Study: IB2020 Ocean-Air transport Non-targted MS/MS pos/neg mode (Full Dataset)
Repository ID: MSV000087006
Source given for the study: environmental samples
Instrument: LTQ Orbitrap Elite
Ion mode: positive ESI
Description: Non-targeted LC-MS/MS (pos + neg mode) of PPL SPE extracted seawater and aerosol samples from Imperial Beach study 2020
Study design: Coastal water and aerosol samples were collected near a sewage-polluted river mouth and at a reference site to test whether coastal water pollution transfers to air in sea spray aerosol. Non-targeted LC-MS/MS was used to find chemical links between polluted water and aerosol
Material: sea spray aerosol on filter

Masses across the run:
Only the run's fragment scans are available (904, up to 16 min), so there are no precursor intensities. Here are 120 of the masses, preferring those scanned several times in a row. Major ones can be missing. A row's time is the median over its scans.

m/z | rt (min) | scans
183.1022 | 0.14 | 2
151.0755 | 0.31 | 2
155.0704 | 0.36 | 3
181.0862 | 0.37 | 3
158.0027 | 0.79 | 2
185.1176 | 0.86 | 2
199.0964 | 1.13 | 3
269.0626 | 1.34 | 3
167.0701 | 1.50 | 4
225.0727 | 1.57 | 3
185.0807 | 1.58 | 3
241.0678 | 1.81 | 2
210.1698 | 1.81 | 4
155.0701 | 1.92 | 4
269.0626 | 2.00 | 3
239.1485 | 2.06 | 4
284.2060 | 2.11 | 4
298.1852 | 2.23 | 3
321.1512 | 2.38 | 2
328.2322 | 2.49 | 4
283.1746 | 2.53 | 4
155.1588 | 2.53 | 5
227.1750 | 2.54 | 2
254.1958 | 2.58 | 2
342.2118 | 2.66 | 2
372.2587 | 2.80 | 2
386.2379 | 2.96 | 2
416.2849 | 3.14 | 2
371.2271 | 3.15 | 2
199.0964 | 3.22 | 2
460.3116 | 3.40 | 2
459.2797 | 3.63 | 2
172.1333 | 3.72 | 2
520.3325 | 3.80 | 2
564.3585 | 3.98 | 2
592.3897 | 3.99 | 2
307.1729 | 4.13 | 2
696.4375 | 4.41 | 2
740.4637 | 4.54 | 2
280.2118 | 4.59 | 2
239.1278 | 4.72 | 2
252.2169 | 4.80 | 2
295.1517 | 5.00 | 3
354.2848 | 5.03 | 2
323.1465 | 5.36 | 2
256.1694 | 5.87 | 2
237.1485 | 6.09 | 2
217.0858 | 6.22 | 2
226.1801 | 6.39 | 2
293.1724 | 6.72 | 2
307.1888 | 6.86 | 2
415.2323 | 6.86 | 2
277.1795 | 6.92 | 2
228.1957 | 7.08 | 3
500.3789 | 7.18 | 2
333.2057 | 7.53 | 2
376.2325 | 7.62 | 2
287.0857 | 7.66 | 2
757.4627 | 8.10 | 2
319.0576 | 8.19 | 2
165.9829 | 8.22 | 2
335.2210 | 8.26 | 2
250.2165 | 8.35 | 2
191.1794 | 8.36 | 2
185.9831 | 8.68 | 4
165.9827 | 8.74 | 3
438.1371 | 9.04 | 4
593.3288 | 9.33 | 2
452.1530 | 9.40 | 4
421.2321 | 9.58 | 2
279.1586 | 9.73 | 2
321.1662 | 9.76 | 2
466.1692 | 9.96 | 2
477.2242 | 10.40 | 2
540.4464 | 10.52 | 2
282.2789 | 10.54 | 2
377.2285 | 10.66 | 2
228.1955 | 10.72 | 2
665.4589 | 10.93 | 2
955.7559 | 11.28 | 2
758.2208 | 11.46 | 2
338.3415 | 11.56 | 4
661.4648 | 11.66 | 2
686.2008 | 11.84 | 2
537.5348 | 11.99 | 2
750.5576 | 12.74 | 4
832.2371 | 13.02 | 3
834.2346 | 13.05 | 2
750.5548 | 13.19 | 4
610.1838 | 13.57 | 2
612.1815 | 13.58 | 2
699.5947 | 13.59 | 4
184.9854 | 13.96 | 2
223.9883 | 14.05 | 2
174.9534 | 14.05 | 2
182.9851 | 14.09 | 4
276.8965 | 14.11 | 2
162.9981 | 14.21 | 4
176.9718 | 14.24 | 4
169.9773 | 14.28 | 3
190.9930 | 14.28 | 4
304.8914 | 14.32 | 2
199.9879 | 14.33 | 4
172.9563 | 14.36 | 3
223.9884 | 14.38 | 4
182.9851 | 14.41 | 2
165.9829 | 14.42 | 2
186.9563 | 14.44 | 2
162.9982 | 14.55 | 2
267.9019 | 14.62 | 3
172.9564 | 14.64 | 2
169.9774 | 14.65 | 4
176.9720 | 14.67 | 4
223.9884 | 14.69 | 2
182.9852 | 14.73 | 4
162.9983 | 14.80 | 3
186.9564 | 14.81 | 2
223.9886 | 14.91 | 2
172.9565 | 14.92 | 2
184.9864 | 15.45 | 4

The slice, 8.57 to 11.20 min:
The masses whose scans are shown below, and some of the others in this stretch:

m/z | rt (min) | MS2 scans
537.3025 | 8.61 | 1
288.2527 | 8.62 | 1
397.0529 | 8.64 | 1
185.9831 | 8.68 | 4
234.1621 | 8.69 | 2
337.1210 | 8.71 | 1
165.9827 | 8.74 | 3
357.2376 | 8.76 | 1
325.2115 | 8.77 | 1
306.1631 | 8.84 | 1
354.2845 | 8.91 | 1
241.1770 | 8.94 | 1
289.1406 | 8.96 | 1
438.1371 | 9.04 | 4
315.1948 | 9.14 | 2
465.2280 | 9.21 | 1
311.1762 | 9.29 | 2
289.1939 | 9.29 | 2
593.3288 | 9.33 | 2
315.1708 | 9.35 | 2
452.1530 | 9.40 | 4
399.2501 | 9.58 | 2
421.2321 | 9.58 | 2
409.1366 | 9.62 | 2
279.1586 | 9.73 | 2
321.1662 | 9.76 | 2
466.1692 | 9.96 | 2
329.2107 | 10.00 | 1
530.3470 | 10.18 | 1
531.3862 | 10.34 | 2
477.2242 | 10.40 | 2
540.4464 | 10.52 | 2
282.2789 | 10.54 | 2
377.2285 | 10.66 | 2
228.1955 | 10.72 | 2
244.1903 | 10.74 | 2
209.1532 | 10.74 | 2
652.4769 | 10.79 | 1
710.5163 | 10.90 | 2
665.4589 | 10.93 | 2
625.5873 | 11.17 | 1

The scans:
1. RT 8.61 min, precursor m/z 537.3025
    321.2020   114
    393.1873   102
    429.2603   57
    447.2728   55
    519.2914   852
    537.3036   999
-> Ion C27H46NaO9+, likely [M+Na]+ of C27H46O9; structure open.
Annotated peaks:
  m/z 321.2020 C17H30NaO4+
  m/z 393.1873 C19H30NaO7+
  m/z 429.2603 C24H38NaO5+
  m/z 447.2728 C26H39O6+
  m/z 519.2914 C27H44NaO8+ (H2O lost)
  m/z 537.3036 precursor

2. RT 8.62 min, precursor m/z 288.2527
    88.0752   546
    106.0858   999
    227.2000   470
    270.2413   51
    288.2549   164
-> Level 2: Lauryl diethanolamide | C16H33NO3 | [M+H]+ | CCCCCCCCCCCC(=O)N(CCO)CCO Branching and double-bond position are not determined by this spectrum. (Lipids and lipid-like molecules > Fatty Acyls).
Annotated peaks:
  m/z 88.0752 C4H10NO+
  m/z 106.0858 C4H12NO2+
  m/z 227.2000 C14H27O2+ (C2H7NO lost)
  m/z 270.2413 C16H32NO2+ (H2O lost)
  m/z 288.2549 precursor

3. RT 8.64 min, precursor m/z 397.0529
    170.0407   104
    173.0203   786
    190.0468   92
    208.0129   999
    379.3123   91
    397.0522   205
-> Fluopyram, O=C(NCCc1ncc(C(F)(F)F)cc1Cl)c1ccccc1C(F)(F)F; C16H11ClF6N2O, [M+H]+. No standard was run. Likely class: Benzene and substituted derivatives.
Structure candidates for C16H11ClF6N2O [M+H]+, most likely first:
  Fluopyram, O=C(NCCc1ncc(C(F)(F)F)cc1Cl)c1ccccc1C(F)(F)F (0.94)
  none of these (0.06)
Annotated peaks:
  m/z 170.0407 C8H6F2NO+
  m/z 173.0203 C8H4F3O+ (piece *C(=O)c1ccccc1C(F)(F)F)
  m/z 190.0468 C8H7F3NO+ (piece *NC(=O)c1ccccc1C(F)(F)F)
  m/z 208.0129 C8H6ClF3N+ (piece *CCc1ncc(C(F)(F)F)cc1Cl)
  m/z 397.0522 precursor

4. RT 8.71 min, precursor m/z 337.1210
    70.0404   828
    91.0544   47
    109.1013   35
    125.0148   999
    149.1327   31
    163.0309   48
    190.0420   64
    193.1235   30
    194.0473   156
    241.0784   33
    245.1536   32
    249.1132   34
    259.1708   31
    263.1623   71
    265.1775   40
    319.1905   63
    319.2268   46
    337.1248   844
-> Tentative: Fenbuconazole (C19H17ClN4, [M+H]+), n1cncn1CC(C#N)(CCc1ccc(Cl)cc1)c1ccccc1, or a close isomer. Class: Phenylpropanoids and polyketides / Linear 1,3-diarylpropanoids.
Annotated peaks:
  m/z 91.0544 C7H7+
  m/z 125.0148 C7H6Cl+
  m/z 163.0309 C10H8Cl+
  m/z 190.0420 C11H9ClN+

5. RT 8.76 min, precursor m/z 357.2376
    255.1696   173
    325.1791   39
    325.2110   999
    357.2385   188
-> Ion formula C18H33N2O5+; adduct and structure open.
Annotated peaks:
  m/z 255.1696 C13H23N2O3+
  m/z 325.2110 C17H29N2O4+ (CH4O lost)
  m/z 357.2385 precursor

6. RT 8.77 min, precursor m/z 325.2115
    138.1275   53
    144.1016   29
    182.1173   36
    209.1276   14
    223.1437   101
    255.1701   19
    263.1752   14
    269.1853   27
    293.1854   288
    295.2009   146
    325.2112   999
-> Ion formula C17H29N2O4+; adduct and structure open.
Annotated peaks:
  m/z 138.1275 C9H16N+
  m/z 144.1016 C7H14NO2+
  m/z 182.1173 C10H16NO2+
  m/z 209.1276 C11H17N2O2+
  m/z 223.1437 C12H19N2O2+
  m/z 255.1701 C13H23N2O3+ (C4H6O lost)
  m/z 263.1752 C15H23N2O2+ (C2H6O2 lost)
  m/z 269.1853 C14H25N2O3+ (C3H4O lost)
  m/z 293.1854 C16H25N2O3+ (CH4O lost)
  m/z 295.2009 C16H27N2O3+ (CH2O lost)
  m/z 325.2112 precursor

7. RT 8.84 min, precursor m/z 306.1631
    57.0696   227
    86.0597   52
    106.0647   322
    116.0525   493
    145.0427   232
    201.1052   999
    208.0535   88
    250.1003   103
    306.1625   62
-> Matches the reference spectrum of buprofezin. Formula C16H23N3OS, ion [M+H]+, structure CC(C)N1C(=O)N(c2ccccc2)CSC1=NC(C)(C)C.
Annotated peaks:
  m/z 57.0696 C4H9+ (piece *C(C)(C)C)
  m/z 86.0597 C4H8NO+
  m/z 106.0647 C7H8N+
  m/z 116.0525 C5H10NS+
  m/z 145.0427 C5H9N2OS+
  m/z 201.1052 C9H17N2OS+
  m/z 250.1003 C12H16N3OS+ (piece *N=C1SCN(c2ccccc2)C(=O)N1C(C)C)
  m/z 306.1625 precursor

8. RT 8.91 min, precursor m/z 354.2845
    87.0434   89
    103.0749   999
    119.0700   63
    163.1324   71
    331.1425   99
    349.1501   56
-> Ion formula probably C17H40NO6+.
Structure candidates for C17H36O6 [M+NH4]+, most likely first:
  CCCCOCCOCCOCOCCOCCOCCCC (0.18)
  CCCCCCOCCOCCOCCOCCOCCOC (0.04)
  none of these (0.78)
Annotated peaks:
  m/z 87.0434 C4H7O2+
  m/z 103.0749 C5H11O2+
  m/z 119.0700 C5H11O3+
  m/z 163.1324 C8H19O3+

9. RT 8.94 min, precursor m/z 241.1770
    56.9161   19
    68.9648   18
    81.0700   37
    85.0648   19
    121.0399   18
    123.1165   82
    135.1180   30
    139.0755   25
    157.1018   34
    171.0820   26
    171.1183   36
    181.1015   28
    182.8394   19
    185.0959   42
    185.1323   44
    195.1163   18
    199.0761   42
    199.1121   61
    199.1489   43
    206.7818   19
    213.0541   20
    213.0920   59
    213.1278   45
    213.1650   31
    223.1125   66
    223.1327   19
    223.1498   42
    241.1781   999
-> Ion formula C12H26NaO3+; adduct and structure open. Another ion of the same compound would help confirm this.

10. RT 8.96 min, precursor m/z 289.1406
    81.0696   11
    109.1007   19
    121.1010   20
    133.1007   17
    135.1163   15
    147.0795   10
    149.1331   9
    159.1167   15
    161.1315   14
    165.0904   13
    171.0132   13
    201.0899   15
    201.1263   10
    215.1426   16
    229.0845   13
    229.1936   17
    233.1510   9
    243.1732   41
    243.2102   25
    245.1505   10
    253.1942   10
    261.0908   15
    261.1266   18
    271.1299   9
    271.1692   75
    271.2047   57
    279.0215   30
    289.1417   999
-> Ion formula probably C15H22NaO4+. Another ion of the same compound would help confirm this.

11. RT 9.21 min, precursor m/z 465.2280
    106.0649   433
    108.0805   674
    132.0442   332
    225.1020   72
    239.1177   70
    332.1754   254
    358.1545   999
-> Ion C29H29N4O2+, likely [M+H]+ of C29H28N4O2; structure open. Likely class: Benzene and substituted derivatives.
Annotated peaks:
  m/z 106.0649 C7H8N+
  m/z 108.0805 C7H10N+
  m/z 132.0442 C8H6NO+
  m/z 225.1020 C14H13N2O+
  m/z 239.1177 C15H15N2O+
  m/z 332.1754 C21H22N3O+
  m/z 358.1545 C22H20N3O2+

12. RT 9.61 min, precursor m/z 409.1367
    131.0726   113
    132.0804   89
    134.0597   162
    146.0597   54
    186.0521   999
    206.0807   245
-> Trifloxystrobin, C20H19F3N2O4, [M+H]+, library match (level 2). SMILES c1c(C(C)=NOCc2ccccc2C(=NOC)C(=O)OC)cccc1C(F)(F)F. Compound class: Benzenoids > Benzene and substituted derivatives.
Annotated peaks:
  m/z 131.0726 C9H9N+•
  m/z 132.0804 C9H10N+
  m/z 134.0597 C8H8NO+
  m/z 146.0597 C9H8NO+
  m/z 186.0521 C9H7F3N+ (piece *N=C(C)c1cccc(C(F)(F)F)c1)
  m/z 206.0807 C11H12NO3+ (piece *Cc1ccccc1C(=NOC)C(=O)OC)

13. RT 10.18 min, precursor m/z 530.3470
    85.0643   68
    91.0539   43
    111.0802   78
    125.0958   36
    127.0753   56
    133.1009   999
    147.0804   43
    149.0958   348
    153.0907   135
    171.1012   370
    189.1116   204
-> Ion formula C31H48NO6+; adduct and structure open. Likely class: Benzene and substituted derivatives.
Annotated peaks:
  m/z 85.0643 C5H9O+
  m/z 91.0539 C7H7+
  m/z 111.0802 C7H11O+
  m/z 127.0753 C7H11O2+
  m/z 133.1009 C10H13+
  m/z 147.0804 C10H11O+
  m/z 149.0958 C10H13O+
  m/z 153.0907 C9H13O2+
  m/z 171.1012 C9H15O3+
  m/z 189.1116 C9H17O4+

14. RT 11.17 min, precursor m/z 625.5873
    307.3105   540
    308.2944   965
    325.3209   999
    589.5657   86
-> Ion formula C38H77N2O4+; adduct and structure open. Likely class: Fatty Acyls.
Annotated peaks:
  m/z 307.3105 C20H39N2+
  m/z 308.2944 C20H38NO+
  m/z 325.3209 C20H41N2O+
  m/z 589.5657 C38H73N2O2+ (2 H2O lost)

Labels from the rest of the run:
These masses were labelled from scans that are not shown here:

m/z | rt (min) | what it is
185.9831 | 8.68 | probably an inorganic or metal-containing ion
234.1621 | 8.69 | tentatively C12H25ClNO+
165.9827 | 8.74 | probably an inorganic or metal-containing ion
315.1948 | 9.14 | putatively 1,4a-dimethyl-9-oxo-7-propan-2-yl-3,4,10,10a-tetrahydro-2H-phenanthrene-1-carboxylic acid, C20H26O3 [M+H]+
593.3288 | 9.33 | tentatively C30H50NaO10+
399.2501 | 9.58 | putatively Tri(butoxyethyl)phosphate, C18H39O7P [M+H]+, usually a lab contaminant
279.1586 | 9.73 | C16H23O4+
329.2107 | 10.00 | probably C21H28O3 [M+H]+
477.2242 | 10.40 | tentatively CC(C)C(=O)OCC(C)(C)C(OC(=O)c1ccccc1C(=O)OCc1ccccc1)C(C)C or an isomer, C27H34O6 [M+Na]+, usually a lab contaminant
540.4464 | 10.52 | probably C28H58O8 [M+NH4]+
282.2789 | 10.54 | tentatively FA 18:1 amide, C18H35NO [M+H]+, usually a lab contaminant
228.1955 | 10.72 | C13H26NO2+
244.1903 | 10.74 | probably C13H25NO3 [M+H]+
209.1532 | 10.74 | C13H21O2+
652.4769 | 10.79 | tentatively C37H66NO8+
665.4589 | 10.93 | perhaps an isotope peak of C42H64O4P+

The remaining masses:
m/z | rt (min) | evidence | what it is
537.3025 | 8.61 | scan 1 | probably C27H46O9 [M+Na]+
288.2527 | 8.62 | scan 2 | putatively Lauryl diethanolamide or an isomer, C16H33NO3 [M+H]+, usually a lab contaminant
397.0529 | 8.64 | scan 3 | Fluopyram, C16H11ClF6N2O [M+H]+
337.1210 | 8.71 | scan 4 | tentatively Fenbuconazole or an isomer, C19H17ClN4 [M+H]+
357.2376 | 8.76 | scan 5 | C18H33N2O5+
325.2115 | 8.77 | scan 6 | C17H29N2O4+
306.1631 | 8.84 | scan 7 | putatively buprofezin, C16H23N3OS [M+H]+
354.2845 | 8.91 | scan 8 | tentatively C17H40NO6+
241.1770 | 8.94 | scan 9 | probably C12H26NaO3+
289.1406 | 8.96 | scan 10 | tentatively C15H22NaO4+
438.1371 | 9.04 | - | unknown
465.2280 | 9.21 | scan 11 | probably C29H28N4O2 [M+H]+
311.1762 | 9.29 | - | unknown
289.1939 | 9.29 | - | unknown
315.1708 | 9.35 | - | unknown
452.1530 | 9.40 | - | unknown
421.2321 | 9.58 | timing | probably [M+Na]+ of the molecule that gives 399.2501 (putatively Tri(butoxyethyl)phosphate), usually a lab contaminant
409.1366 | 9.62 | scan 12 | putatively Trifloxystrobin, C20H19F3N2O4 [M+H]+
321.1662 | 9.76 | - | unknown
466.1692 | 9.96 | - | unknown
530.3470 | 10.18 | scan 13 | C31H48NO6+
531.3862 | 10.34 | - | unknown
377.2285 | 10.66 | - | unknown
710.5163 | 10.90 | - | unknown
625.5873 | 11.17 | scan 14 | C38H77N2O4+

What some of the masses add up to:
- At 9.58 min, 2 masses probably come from one molecule, putatively Tri(butoxyethyl)phosphate (C18H39O7P), usually a lab contaminant: 399.2501 [M+H]+ and 421.2321 [M+Na]+.